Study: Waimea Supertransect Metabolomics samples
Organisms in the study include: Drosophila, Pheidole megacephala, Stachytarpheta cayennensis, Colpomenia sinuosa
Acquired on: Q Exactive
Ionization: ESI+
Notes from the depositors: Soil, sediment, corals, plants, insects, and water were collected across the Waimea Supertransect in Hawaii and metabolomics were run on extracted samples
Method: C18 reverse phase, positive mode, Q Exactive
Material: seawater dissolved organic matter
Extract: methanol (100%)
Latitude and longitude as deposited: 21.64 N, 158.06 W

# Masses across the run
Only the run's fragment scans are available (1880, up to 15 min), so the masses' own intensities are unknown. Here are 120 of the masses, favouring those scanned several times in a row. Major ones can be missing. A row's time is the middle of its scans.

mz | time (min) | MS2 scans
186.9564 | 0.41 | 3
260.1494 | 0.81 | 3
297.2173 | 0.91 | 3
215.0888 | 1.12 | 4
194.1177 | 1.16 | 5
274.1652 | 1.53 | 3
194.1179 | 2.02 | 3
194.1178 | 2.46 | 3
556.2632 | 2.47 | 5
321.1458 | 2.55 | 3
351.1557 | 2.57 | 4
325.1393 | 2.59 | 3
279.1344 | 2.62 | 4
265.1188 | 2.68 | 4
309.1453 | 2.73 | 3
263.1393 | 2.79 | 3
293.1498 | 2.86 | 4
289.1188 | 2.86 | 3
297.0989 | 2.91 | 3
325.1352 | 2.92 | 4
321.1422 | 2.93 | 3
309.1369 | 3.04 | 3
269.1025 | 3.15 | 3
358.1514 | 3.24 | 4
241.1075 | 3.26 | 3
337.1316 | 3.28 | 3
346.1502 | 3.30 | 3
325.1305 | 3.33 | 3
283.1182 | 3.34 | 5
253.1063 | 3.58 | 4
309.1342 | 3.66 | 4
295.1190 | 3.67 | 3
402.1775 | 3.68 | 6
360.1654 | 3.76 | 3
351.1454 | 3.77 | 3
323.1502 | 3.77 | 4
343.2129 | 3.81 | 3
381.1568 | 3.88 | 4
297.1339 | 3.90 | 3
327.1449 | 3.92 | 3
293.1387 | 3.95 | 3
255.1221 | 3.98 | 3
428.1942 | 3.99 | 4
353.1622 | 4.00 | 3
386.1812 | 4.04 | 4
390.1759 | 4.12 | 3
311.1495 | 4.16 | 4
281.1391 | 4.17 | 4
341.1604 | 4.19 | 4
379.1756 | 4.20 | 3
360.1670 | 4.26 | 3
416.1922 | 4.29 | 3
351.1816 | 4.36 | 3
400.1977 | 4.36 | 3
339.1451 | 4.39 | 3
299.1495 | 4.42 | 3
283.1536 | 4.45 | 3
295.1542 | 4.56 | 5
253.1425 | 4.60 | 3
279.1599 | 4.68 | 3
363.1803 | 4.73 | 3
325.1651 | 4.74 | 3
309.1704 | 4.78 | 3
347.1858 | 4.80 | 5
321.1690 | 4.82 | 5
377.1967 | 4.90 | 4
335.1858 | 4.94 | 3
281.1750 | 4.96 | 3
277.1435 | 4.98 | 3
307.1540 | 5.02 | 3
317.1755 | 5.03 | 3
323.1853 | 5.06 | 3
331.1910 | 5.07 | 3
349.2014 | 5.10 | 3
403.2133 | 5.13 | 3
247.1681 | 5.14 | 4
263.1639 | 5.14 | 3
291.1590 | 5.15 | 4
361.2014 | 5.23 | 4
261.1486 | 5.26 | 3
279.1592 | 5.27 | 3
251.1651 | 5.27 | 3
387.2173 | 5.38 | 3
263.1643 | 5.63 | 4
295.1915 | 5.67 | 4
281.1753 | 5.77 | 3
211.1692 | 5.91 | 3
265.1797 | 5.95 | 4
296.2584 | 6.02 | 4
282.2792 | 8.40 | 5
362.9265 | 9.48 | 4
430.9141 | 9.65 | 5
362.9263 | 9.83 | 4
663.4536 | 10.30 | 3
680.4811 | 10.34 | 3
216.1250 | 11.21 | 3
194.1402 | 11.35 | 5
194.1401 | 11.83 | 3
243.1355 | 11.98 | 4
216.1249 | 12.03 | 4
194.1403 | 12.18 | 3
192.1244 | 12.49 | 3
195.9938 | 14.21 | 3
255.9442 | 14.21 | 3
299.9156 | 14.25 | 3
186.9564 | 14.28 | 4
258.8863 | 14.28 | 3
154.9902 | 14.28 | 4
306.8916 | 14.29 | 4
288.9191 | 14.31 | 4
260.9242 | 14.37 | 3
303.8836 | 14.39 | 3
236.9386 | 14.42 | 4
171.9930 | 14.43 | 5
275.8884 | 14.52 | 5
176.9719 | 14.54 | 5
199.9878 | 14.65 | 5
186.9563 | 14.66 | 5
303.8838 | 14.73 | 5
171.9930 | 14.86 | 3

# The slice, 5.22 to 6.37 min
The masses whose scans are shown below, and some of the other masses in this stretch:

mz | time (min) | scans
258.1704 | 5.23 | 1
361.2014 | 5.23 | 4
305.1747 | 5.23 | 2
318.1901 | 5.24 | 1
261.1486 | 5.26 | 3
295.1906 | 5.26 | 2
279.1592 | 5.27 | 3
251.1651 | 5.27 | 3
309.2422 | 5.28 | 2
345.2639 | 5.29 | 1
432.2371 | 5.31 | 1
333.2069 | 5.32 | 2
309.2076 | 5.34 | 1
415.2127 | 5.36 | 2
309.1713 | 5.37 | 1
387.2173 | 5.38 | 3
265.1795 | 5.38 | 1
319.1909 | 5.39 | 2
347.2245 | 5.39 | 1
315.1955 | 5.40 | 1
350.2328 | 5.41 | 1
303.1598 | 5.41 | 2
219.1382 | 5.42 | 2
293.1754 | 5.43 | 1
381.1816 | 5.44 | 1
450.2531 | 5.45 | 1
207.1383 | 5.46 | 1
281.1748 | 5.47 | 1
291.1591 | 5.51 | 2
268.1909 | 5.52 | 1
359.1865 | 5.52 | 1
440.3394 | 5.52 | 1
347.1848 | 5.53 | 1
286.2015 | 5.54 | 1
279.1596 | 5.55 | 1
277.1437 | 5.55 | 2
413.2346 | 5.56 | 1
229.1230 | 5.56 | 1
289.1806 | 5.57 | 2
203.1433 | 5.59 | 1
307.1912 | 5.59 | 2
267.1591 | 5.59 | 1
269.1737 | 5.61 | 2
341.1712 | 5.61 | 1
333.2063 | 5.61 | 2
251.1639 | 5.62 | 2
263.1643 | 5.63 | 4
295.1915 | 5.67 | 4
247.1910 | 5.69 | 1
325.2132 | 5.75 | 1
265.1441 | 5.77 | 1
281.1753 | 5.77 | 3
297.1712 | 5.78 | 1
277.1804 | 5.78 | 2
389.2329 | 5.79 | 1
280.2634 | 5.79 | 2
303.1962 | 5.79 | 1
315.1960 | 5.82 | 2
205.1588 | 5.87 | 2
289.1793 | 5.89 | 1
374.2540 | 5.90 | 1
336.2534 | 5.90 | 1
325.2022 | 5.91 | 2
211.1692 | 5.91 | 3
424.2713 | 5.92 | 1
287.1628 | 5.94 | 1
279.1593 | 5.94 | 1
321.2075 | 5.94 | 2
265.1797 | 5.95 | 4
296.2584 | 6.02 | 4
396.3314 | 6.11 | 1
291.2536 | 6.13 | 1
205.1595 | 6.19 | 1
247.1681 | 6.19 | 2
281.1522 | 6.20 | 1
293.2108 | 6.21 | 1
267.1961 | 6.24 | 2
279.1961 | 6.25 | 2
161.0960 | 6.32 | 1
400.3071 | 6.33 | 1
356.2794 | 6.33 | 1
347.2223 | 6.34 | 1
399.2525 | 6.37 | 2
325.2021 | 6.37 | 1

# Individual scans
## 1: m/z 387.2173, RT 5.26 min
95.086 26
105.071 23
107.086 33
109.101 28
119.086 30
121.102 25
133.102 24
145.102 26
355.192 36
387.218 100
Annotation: Best ion formula, uncertain: C23H31O5+. (p = 0.89).
Annotated peaks: 95.086 C7H11+; 105.071 C8H9+; 107.086 C8H11+; 109.101 C8H13+; 119.086 C9H11+; 121.102 C9H13+; 133.102 C10H13+; 145.102 C11H13+; 355.192 C22H27O4+ (CH4O lost); 387.218 C23H31O5+ precursor

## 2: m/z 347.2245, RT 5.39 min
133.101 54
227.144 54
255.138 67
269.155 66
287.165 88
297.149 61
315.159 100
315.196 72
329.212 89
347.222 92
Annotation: Best ion formula, uncertain: C21H31O4+. (p = 0.79).
Annotated peaks: 133.101 C10H13+; 227.144 C16H19O+; 269.155 C18H21O2+; 287.165 C18H23O3+ (C3H8O lost); 315.196 C20H27O3+ (CH4O lost); 329.212 C21H29O3+ (H2O lost); 347.222 C21H31O4+ precursor

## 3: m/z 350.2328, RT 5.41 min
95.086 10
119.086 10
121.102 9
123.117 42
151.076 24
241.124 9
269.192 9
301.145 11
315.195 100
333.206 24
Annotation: Best ion formula, uncertain: C20H32NO4+. This ion alone may not settle the call. (p = 0.81).
Annotated peaks: 95.086 C7H11+; 119.086 C9H11+; 121.102 C9H13+; 123.117 C9H15+; 151.076 C9H11O2+; 269.192 C19H25O+; 315.195 C20H27O3+ (H2O + NH3 lost); 333.206 C20H29O4+ (NH3 lost)

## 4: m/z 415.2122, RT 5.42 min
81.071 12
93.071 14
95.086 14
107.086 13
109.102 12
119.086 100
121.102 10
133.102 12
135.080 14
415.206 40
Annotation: The ion is C24H31O6+. (p = 0.93).
Annotated peaks: 81.071 C6H9+; 93.071 C7H9+; 95.086 C7H11+; 107.086 C8H11+; 109.102 C8H13+; 119.086 C9H11+; 121.102 C9H13+; 133.102 C10H13+; 135.080 C9H11O+

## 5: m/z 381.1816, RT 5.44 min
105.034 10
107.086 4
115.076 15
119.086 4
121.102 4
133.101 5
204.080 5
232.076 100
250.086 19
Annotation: Likely formula C22H21NO4 ([M+NH4]+, ion C22H25N2O4+). (p = 0.96). Likely class: Benzene and substituted derivatives.
Structure candidates for C22H21NO4 [M+NH4]+, most likely first: CCC(COC(=O)C(C#N)=C(c1ccccc1)c1ccccc1)CC(=O)O (13%); 4-acetyloxybutyl 2-cyano-3,3-diphenylprop-2-enoate, CC(=O)OCCCCOC(=O)C(C#N)=C(c1ccccc1)c1ccccc1 (6%); not listed (81%)
Annotated peaks: 105.034 C7H5O+; 107.086 C8H11+; 115.076 C6H11O2+; 119.086 C9H11+; 121.102 C9H13+; 133.101 C10H13+; 232.076 C16H10NO+; 250.086 C16H12NO2+

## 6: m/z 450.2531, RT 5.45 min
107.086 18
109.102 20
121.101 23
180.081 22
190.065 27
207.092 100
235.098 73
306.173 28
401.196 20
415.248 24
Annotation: Fragments with one fitting formula: 121.101 C9H13+, 109.102 C8H13+, 107.086 C8H11+.

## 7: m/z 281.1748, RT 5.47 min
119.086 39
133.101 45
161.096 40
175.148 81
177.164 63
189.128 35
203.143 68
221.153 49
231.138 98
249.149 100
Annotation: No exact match. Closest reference: agathicacid 15-methylester, C=C1CCC2C(C)(C(=O)O)CCCC2(C)C1CCC(C)=CC(=O)OC ([M+H]+ 349.2373), shifted by -68.0626 (-C5H8). Formula C16H24O4, [M+H]+. Treat the relationship as a lead only.
Annotated peaks: 119.086 C9H11+; 133.101 C10H13+; 161.096 C11H13O+; 175.148 C13H19+; 177.164 C13H21+; 189.128 C13H17O+ (C3H8O3 lost); 203.143 C14H19O+ (C2H6O3 lost); 221.153 C14H21O2+ (C2H4O2 lost); 231.138 C15H19O2+; 249.149 C15H21O3+ (CH4O lost)

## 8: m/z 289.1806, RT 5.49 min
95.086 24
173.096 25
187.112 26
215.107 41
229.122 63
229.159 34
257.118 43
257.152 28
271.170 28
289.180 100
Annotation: The ion is C18H25O3+. (p = 0.99).
Annotated peaks: 95.086 C7H11+; 173.096 C12H13O+; 187.112 C13H15O+; 215.107 C14H15O2+ (C4H10O lost); 229.122 C15H17O2+ (C3H8O lost); 229.159 C16H21O+ (C2H4O2 lost); 271.170 C18H23O2+ (H2O lost); 289.180 C18H25O3+ precursor

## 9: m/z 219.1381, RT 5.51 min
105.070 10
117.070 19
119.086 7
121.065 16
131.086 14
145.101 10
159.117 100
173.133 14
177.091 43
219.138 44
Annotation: The ion is C14H19O2+. (p = 1.00).
Annotated peaks: 105.070 C8H9+; 117.070 C9H9+; 119.086 C9H11+; 121.065 C8H9O+ (C6H10O lost); 131.086 C10H11+ (C4H8O2 lost); 145.101 C11H13+ (C3H6O2 lost); 159.117 C12H15+ (C2H4O2 lost); 173.133 C13H17+ (CH2O2 lost); 177.091 C11H13O2+ (C3H6 lost); 219.138 C14H19O2+ precursor

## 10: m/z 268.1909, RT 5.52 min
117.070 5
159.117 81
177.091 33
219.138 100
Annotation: Likely formula C15H22O3 ([M+NH4]+, ion C15H26NO3+). (p = 0.99). Likely class: Prenol lipids.
Annotated peaks: 117.070 C9H9+; 159.117 C12H15+; 219.138 C14H19O2+

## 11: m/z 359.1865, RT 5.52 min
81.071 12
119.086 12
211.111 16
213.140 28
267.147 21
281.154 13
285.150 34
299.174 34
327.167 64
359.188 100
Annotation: The ion is C21H27O5+. A better scan would help confirm this. (p = 0.96).
Annotated peaks: 81.071 C6H9+; 119.086 C9H11+; 211.111 C15H15O+; 281.154 C19H21O2+ (C2H6O3 lost); 285.150 C18H21O3+ (C3H6O2 lost); 359.188 C21H27O5+ precursor

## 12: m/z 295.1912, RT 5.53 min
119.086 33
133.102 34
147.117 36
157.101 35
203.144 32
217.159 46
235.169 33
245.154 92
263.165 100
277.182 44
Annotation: The ion is C17H27O4+. (p = 1.00).
Annotated peaks: 119.086 C9H11+; 133.102 C10H13+; 147.117 C11H15+; 157.101 C12H13+; 203.144 C14H19O+ (C3H8O3 lost); 217.159 C15H21O+ (C2H6O3 lost); 235.169 C15H23O2+ (C2H4O2 lost); 245.154 C16H21O2+; 263.165 C16H23O3+ (CH4O lost); 277.182 C17H25O3+ (H2O lost)

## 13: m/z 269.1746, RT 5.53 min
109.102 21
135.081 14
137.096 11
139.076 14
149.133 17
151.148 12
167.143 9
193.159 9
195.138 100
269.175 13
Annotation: The ion is C15H25O4+. (p = 1.00).
Annotated peaks: 109.102 C8H13+; 135.081 C9H11O+; 137.096 C9H13O+; 139.076 C8H11O2+; 149.133 C11H17+; 151.148 C11H19+; 167.143 C11H19O+; 193.159 C13H21O+ (C2H4O3 lost); 195.138 C12H19O2+ (C3H6O2 lost); 269.175 C15H25O4+ precursor

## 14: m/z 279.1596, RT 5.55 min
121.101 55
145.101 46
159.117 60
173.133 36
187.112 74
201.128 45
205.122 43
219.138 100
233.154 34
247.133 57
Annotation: The ion is C16H23O4+. (p = 1.00).
Annotated peaks: 121.101 C9H13+; 145.101 C11H13+; 159.117 C12H15+; 173.133 C13H17+; 187.112 C13H15O+ (C3H8O3 lost); 201.128 C14H17O+ (C2H6O3 lost); 205.122 C13H17O2+ (C3H6O2 lost); 219.138 C14H19O2+ (C2H4O2 lost); 233.154 C15H21O2+ (CH2O2 lost); 247.133 C15H19O3+ (CH4O lost)

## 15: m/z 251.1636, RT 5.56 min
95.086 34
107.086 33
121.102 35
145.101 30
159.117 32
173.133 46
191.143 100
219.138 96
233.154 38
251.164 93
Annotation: Likely formula C15H22O3 ([M+H]+, ion C15H23O3+). A better scan would help confirm this. (p = 0.89).
Annotated peaks: 95.086 C7H11+; 107.086 C8H11+; 121.102 C9H13+; 145.101 C11H13+; 159.117 C12H15+ (C3H8O3 lost); 173.133 C13H17+ (C2H6O3 lost); 191.143 C13H19O+ (C2H4O2 lost); 219.138 C14H19O2+ (CH4O lost); 233.154 C15H21O2+ (H2O lost); 251.164 C15H23O3+ precursor

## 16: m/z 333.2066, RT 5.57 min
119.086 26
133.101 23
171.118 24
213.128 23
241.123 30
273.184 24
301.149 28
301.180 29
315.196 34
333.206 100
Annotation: The ion is C20H29O4+. (p = 1.00).
Annotated peaks: 119.086 C9H11+; 133.101 C10H13+; 171.118 C13H15+; 213.128 C15H17O+; 301.180 C19H25O3+ (CH4O lost); 315.196 C20H27O3+ (H2O lost); 333.206 C20H29O4+ precursor

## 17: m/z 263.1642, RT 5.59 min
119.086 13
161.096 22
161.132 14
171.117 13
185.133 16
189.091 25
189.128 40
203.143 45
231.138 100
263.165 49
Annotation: The ion is C16H23O3+. (p = 1.00).
Annotated peaks: 119.086 C9H11+; 161.096 C11H13O+; 161.132 C12H17+; 171.117 C13H15+ (C3H8O3 lost); 185.133 C14H17+ (C2H6O3 lost); 189.091 C12H13O2+ (C4H10O lost); 189.128 C13H17O+ (C3H6O2 lost); 203.143 C14H19O+ (C2H4O2 lost); 231.138 C15H19O2+ (CH4O lost); 263.165 C16H23O3+ precursor

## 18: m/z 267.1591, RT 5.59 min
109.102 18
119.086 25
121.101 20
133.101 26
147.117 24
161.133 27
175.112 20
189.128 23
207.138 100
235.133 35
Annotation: The ion is C15H23O4+. (p = 1.00).
Annotated peaks: 109.102 C8H13+; 119.086 C9H11+; 121.101 C9H13+; 133.101 C10H13+; 147.117 C11H15+; 161.133 C12H17+; 175.112 C12H15O+ (C3H8O3 lost); 189.128 C13H17O+ (C2H6O3 lost); 207.138 C13H19O2+ (C2H4O2 lost); 235.133 C14H19O3+ (CH4O lost)

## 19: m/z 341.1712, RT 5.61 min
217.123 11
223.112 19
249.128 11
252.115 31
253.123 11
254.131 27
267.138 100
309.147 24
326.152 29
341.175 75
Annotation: Best ion formula, uncertain: C19H26NaO4+. This ion alone may not settle the call. (p = 0.70).
Annotated peaks: 217.123 C14H17O2+; 223.112 C16H15O+; 249.128 C18H17O+; 253.123 C17H17O2+; 254.131 C17H18O2+•; 309.147 C18H22NaO3+ (CH4O lost); 326.152 C18H23NaO4+•; 341.175 C19H26NaO4+ precursor

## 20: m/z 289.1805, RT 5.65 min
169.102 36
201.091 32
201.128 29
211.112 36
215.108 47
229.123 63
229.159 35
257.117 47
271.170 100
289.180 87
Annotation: The ion is C18H25O3+. (p = 1.00).
Annotated peaks: 169.102 C13H13+; 201.091 C13H13O2+ (C5H12O lost); 201.128 C14H17O+ (C4H8O2 lost); 211.112 C15H15O+; 215.108 C14H15O2+ (C4H10O lost); 229.123 C15H17O2+ (C3H8O lost); 229.159 C16H21O+ (C2H4O2 lost); 271.170 C18H23O2+ (H2O lost); 289.180 C18H25O3+ precursor

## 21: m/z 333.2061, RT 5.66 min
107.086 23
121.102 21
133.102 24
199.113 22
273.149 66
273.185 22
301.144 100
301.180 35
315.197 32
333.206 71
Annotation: The ion is C20H29O4+. (p = 1.00).
Annotated peaks: 107.086 C8H11+; 121.102 C9H13+; 133.102 C10H13+; 199.113 C14H15O+; 273.149 C17H21O3+ (C3H8O lost); 273.185 C18H25O2+ (C2H4O2 lost); 301.180 C19H25O3+ (CH4O lost); 315.197 C20H27O3+ (H2O lost); 333.206 C20H29O4+ precursor

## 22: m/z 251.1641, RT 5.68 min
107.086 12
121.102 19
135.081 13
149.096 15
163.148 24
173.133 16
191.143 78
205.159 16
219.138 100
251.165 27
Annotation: Likely formula C15H22O3 ([M+H]+, ion C15H23O3+). (p = 0.96).
Annotated peaks: 107.086 C8H11+; 121.102 C9H13+; 135.081 C9H11O+; 149.096 C10H13O+; 163.148 C12H19+ (C3H4O3 lost); 173.133 C13H17+ (C2H6O3 lost); 191.143 C13H19O+ (C2H4O2 lost); 205.159 C14H21O+ (CH2O2 lost); 219.138 C14H19O2+ (CH4O lost); 251.165 C15H23O3+ precursor

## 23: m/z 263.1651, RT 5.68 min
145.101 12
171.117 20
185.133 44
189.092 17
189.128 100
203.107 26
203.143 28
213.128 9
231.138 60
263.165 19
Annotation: The ion is C16H23O3+. (p = 1.00).
Annotated peaks: 145.101 C11H13+; 171.117 C13H15+ (C3H8O3 lost); 185.133 C14H17+ (C2H6O3 lost); 189.092 C12H13O2+ (C4H10O lost); 189.128 C13H17O+ (C3H6O2 lost); 203.107 C13H15O2+ (C3H8O lost); 203.143 C14H19O+ (C2H4O2 lost); 213.128 C15H17O+; 231.138 C15H19O2+ (CH4O lost); 263.165 C16H23O3+ precursor

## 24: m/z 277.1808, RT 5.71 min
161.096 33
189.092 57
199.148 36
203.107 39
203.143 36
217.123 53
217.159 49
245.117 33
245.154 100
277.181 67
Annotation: The ion is C17H25O3+. (p = 1.00).
Annotated peaks: 161.096 C11H13O+; 189.092 C12H13O2+ (C5H12O lost); 199.148 C15H19+ (C2H6O3 lost); 203.107 C13H15O2+ (C4H10O lost); 203.143 C14H19O+ (C3H6O2 lost); 217.123 C14H17O2+ (C3H8O lost); 217.159 C15H21O+ (C2H4O2 lost); 245.154 C16H21O2+ (CH4O lost); 277.181 C17H25O3+ precursor

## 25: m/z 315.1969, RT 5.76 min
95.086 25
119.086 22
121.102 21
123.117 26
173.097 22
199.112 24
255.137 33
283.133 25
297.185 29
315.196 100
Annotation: The ion is C20H27O3+. (p = 1.00).
Annotated peaks: 95.086 C7H11+; 119.086 C9H11+; 121.102 C9H13+; 123.117 C9H15+; 173.097 C12H13O+; 199.112 C14H15O+; 255.137 C17H19O2+ (C3H8O lost); 297.185 C20H25O2+ (H2O lost); 315.196 C20H27O3+ precursor

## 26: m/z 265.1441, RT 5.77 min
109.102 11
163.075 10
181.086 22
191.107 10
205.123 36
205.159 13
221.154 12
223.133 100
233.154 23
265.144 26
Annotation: The ion is C15H21O4+. (p = 0.99).
Annotated peaks: 109.102 C8H13+; 163.075 C10H11O2+; 181.086 C10H13O3+ (C5H8O lost); 191.107 C12H15O2+ (C3H6O2 lost); 205.123 C13H17O2+ (C2H4O2 lost); 221.154 C14H21O2+ (CO2 lost); 223.133 C13H19O3+ (C2H2O lost); 265.144 C15H21O4+ precursor

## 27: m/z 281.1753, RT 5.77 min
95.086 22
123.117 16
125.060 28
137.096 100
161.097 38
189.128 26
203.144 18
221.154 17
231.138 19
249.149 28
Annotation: The ion is C16H25O4+. (p = 0.99).
Annotated peaks: 95.086 C7H11+; 123.117 C9H15+; 125.060 C7H9O2+; 137.096 C9H13O+; 161.097 C11H13O+; 189.128 C13H17O+ (C3H8O3 lost); 203.144 C14H19O+ (C2H6O3 lost); 221.154 C14H21O2+ (C2H4O2 lost); 231.138 C15H19O2+; 249.149 C15H21O3+ (CH4O lost)

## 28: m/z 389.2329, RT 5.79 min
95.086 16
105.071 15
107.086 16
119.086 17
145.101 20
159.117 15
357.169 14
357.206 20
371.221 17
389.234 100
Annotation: Best ion formula, uncertain: C23H33O5+. (p = 0.84).
Annotated peaks: 95.086 C7H11+; 105.071 C8H9+; 107.086 C8H11+; 119.086 C9H11+; 145.101 C11H13+; 159.117 C12H15+; 357.206 C22H29O4+ (CH4O lost); 371.221 C23H31O4+ (H2O lost); 389.234 C23H33O5+ precursor

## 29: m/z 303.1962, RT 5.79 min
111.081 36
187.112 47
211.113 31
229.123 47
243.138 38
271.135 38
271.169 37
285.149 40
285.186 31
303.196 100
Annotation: The ion is C19H27O3+. (p = 1.00).
Annotated peaks: 111.081 C7H11O+; 187.112 C13H15O+; 229.123 C15H17O2+ (C4H10O lost); 243.138 C16H19O2+ (C3H8O lost); 271.169 C18H23O2+ (CH4O lost); 285.186 C19H25O2+ (H2O lost); 303.196 C19H27O3+ precursor

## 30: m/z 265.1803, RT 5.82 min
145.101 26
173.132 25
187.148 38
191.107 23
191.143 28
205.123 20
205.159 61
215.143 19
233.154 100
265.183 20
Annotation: Likely formula C16H24O3 ([M+H]+, ion C16H25O3+). (p = 0.88).
Annotated peaks: 145.101 C11H13+; 173.132 C13H17+ (C3H8O3 lost); 187.148 C14H19+ (C2H6O3 lost); 191.107 C12H15O2+ (C4H10O lost); 191.143 C13H19O+ (C3H6O2 lost); 205.123 C13H17O2+ (C3H8O lost); 205.159 C14H21O+ (C2H4O2 lost); 215.143 C15H19O+; 233.154 C15H21O2+ (CH4O lost); 265.183 C16H25O3+ precursor

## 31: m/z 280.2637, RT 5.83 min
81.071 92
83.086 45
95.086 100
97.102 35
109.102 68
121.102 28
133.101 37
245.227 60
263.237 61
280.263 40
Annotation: The ion is C18H34NO+. (p = 0.99). Likely class: Fatty Acyls.
Annotated peaks: 81.071 C6H9+; 83.086 C6H11+; 95.086 C7H11+; 97.102 C7H13+; 109.102 C8H13+; 121.102 C9H13+; 133.101 C10H13+; 245.227 C18H29+ (H2O + NH3 lost); 263.237 C18H31O+ (NH3 lost); 280.263 C18H34NO+ precursor

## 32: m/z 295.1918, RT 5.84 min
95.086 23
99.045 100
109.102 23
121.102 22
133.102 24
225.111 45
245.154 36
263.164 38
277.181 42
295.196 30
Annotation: The ion is C17H27O4+. This ion alone may not settle the call. (p = 0.91).
Annotated peaks: 95.086 C7H11+; 99.045 C5H7O2+; 109.102 C8H13+; 121.102 C9H13+; 133.102 C10H13+; 245.154 C16H21O2+; 263.164 C16H23O3+ (CH4O lost); 277.181 C17H25O3+ (H2O lost)

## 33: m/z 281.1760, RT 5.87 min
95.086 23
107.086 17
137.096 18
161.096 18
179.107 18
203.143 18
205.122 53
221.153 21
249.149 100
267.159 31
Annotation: Likely formula C16H24O4 ([M+H]+, ion C16H25O4+). (p = 0.92).
Annotated peaks: 95.086 C7H11+; 107.086 C8H11+; 137.096 C9H13O+; 161.096 C11H13O+; 179.107 C11H15O2+; 203.143 C14H19O+ (C2H6O3 lost); 205.122 C13H17O2+ (C3H8O2 lost); 221.153 C14H21O2+ (C2H4O2 lost); 249.149 C15H21O3+ (CH4O lost); 267.159 C15H23O4+ (CH2 lost)

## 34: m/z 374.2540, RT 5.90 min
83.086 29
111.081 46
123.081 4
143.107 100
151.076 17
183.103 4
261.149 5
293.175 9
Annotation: Likely formula C19H32O6 ([M+NH4]+, ion C19H36NO6+). (p = 0.95).
Annotated peaks: 83.086 C6H11+; 111.081 C7H11O+; 123.081 C8H11O+; 143.107 C8H15O2+; 151.076 C9H11O2+; 183.103 C10H15O3+; 261.149 C16H21O3+; 293.175 C17H25O4+

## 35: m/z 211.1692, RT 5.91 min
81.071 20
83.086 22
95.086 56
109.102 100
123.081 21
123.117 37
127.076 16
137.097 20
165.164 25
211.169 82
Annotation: Likely formula C13H22O2 ([M+H]+, ion C13H23O2+). (p = 0.98).
Annotated peaks: 81.071 C6H9+; 83.086 C6H11+; 95.086 C7H11+; 109.102 C8H13+; 123.081 C8H11O+ (C5H12O lost); 123.117 C9H15+ (C4H8O2 lost); 127.076 C7H11O2+ (C6H12 lost); 137.097 C9H13O+ (C4H10O lost); 165.164 C12H21+ (CH2O2 lost); 211.169 C13H23O2+ precursor

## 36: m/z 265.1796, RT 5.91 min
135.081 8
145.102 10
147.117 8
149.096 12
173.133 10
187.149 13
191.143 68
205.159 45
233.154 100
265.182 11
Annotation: Likely formula C16H24O3 ([M+H]+, ion C16H25O3+). (p = 0.88).
Annotated peaks: 135.081 C9H11O+; 145.102 C11H13+; 147.117 C11H15+; 149.096 C10H13O+; 173.133 C13H17+ (C3H8O3 lost); 187.149 C14H19+ (C2H6O3 lost); 191.143 C13H19O+ (C3H6O2 lost); 205.159 C14H21O+ (C2H4O2 lost); 233.154 C15H21O2+ (CH4O lost); 265.182 C16H25O3+ precursor

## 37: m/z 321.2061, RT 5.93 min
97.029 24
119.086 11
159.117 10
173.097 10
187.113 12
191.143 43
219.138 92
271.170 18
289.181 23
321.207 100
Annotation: The ion is C19H29O4+. (p = 1.00).
Annotated peaks: 97.029 C5H5O2+; 119.086 C9H11+; 159.117 C12H15+; 173.097 C12H13O+; 187.113 C13H15O+; 191.143 C13H19O+; 219.138 C14H19O2+; 271.170 C18H23O2+; 289.181 C18H25O3+ (CH4O lost); 321.207 C19H29O4+ precursor

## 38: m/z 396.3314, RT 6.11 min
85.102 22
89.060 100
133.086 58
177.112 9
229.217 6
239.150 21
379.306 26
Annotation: Likely formula C20H42O6 ([M+NH4]+, ion C20H46NO6+). (p = 0.95). Likely class: Organooxygen compounds.
Structure candidates for C20H42O6 [M+NH4]+, most likely first: 2-[2-[2-[2-(2-decoxyethoxy)ethoxy]ethoxy]ethoxy]ethanol, CCCCCCCCCCOCCOCCOCCOCCOCCO (52%); CCCCC(C)CCCCOCCOCCOCCOCCOCCO (6%); CCCCCCC(C)CCOCCOCCOCCOCCOCCO (5%); CC(C)CCCCCCCOCCOCCOCCOCCOCCO (4%); CCCCCC(C)CCCOCCOCCOCCOCCOCCO (4%); not listed (29%)
Annotated peaks: 85.102 C6H13+; 89.060 C4H9O2+; 133.086 C6H13O3+; 177.112 C8H17O4+; 239.150 C10H23O6+; 379.306 C20H43O6+ (NH3 lost)

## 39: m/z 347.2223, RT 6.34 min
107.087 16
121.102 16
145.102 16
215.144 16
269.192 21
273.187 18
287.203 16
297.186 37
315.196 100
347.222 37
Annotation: Likely formula C21H30O4 ([M+H]+, ion C21H31O4+). (p = 0.72).
Annotated peaks: 107.087 C8H11+; 121.102 C9H13+; 145.102 C11H13+; 215.144 C15H19O+; 269.192 C19H25O+ (C2H6O3 lost); 273.187 C18H25O2+ (C3H6O2 lost); 287.203 C19H27O2+ (C2H4O2 lost); 297.186 C20H25O2+; 315.196 C20H27O3+ (CH4O lost); 347.222 C21H31O4+ precursor

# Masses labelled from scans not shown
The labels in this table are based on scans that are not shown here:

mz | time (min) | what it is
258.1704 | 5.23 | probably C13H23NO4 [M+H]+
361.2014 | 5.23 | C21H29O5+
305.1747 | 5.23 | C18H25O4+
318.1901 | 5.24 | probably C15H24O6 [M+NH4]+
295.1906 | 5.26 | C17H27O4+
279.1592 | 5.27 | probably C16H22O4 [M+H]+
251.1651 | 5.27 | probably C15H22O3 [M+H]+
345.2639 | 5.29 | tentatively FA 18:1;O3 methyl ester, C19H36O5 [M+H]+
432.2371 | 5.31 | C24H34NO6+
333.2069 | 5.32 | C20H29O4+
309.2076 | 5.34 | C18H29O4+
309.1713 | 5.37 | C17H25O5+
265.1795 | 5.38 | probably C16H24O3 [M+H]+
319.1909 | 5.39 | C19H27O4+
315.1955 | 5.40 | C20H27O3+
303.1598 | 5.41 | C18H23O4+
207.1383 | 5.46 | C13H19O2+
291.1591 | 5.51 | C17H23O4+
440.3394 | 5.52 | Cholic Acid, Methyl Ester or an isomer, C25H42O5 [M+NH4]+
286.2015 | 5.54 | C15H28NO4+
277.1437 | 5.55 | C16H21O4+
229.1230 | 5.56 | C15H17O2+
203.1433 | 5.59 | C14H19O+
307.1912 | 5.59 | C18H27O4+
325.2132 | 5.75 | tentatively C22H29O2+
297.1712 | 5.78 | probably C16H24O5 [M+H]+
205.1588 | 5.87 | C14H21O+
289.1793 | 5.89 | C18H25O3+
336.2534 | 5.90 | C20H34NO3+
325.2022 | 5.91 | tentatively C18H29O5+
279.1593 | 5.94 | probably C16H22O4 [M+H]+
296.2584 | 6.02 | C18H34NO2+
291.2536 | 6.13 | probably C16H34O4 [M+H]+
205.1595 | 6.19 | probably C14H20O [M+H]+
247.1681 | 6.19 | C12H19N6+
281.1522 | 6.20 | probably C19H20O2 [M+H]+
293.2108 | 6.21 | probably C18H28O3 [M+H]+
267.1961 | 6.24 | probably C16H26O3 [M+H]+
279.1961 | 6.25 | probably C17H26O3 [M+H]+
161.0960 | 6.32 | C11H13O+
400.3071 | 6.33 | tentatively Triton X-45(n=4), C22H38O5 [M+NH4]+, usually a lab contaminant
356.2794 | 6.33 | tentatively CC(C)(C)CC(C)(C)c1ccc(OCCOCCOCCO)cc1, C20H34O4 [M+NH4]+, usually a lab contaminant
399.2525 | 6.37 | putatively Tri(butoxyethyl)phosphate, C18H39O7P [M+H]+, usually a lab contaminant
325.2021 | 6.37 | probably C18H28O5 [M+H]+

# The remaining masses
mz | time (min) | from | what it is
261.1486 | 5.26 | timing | probably [M+H-H2O]+ of the molecule that gives 279.1592 (C16H22O4)
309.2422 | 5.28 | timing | probably [M+H-2H2O]+ of the molecule that gives 345.2639 (tentatively FA 18:1;O3 methyl ester)
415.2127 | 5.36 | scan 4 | C24H31O6+
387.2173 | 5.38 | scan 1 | tentatively C23H31O5+
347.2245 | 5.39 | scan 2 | tentatively C21H31O4+
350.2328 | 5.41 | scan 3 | tentatively C20H32NO4+
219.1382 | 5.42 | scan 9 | C14H19O2+
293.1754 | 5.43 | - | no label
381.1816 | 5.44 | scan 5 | probably C22H21NO4 [M+NH4]+
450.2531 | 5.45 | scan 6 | no label
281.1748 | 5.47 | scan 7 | probably C16H24O4 [M+H]+
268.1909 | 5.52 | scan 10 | probably C15H22O3 [M+NH4]+
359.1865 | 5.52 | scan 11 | probably C21H27O5+
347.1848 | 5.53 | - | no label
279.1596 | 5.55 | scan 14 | C16H23O4+
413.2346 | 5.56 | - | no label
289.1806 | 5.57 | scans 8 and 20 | C18H25O3+
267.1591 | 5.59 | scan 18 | C15H23O4+
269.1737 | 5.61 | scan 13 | C15H25O4+
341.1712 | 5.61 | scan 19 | tentatively C19H26NaO4+
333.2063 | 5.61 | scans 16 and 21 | C20H29O4+
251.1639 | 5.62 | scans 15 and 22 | probably C15H22O3 [M+H]+
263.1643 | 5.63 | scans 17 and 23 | C16H23O3+
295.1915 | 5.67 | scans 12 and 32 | C17H27O4+
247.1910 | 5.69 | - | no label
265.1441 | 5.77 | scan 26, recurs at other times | C15H21O4+ (perhaps background, or a peak's tail)
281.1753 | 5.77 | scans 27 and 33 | probably C16H24O4 [M+H]+
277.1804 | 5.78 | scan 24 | C17H25O3+
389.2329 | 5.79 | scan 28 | tentatively C23H33O5+
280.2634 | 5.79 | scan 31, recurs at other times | C18H34NO+ (perhaps background, or a peak's tail)
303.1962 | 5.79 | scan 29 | C19H27O3+
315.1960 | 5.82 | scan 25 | C20H27O3+
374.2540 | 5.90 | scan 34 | probably C19H32O6 [M+NH4]+
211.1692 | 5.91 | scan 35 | probably C13H22O2 [M+H]+
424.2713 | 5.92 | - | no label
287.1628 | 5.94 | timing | probably [M+Na]+ of the molecule that gives 265.1797 (C16H24O3)
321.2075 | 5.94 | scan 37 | C19H29O4+
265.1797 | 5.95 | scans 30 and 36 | probably C16H24O3 [M+H]+
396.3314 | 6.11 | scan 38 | probably C20H42O6 [M+NH4]+, in a PEG-type series, so probably a contaminant
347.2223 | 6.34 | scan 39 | probably C21H30O4 [M+H]+

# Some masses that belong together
- At 5.27 min, 2 masses probably come from one molecule, C16H22O4: 279.1592 [M+H]+ and 261.1486 [M+H-H2O]+.
- At 5.29 min, 2 masses probably come from one molecule, tentatively FA 18:1;O3 methyl ester (C19H36O5): 345.2639 [M+H]+ and 309.2422 [M+H-2H2O]+.
- At 5.95 min, 2 masses probably come from one molecule, C16H24O3: 265.1797 [M+H]+ and 287.1628 [M+Na]+.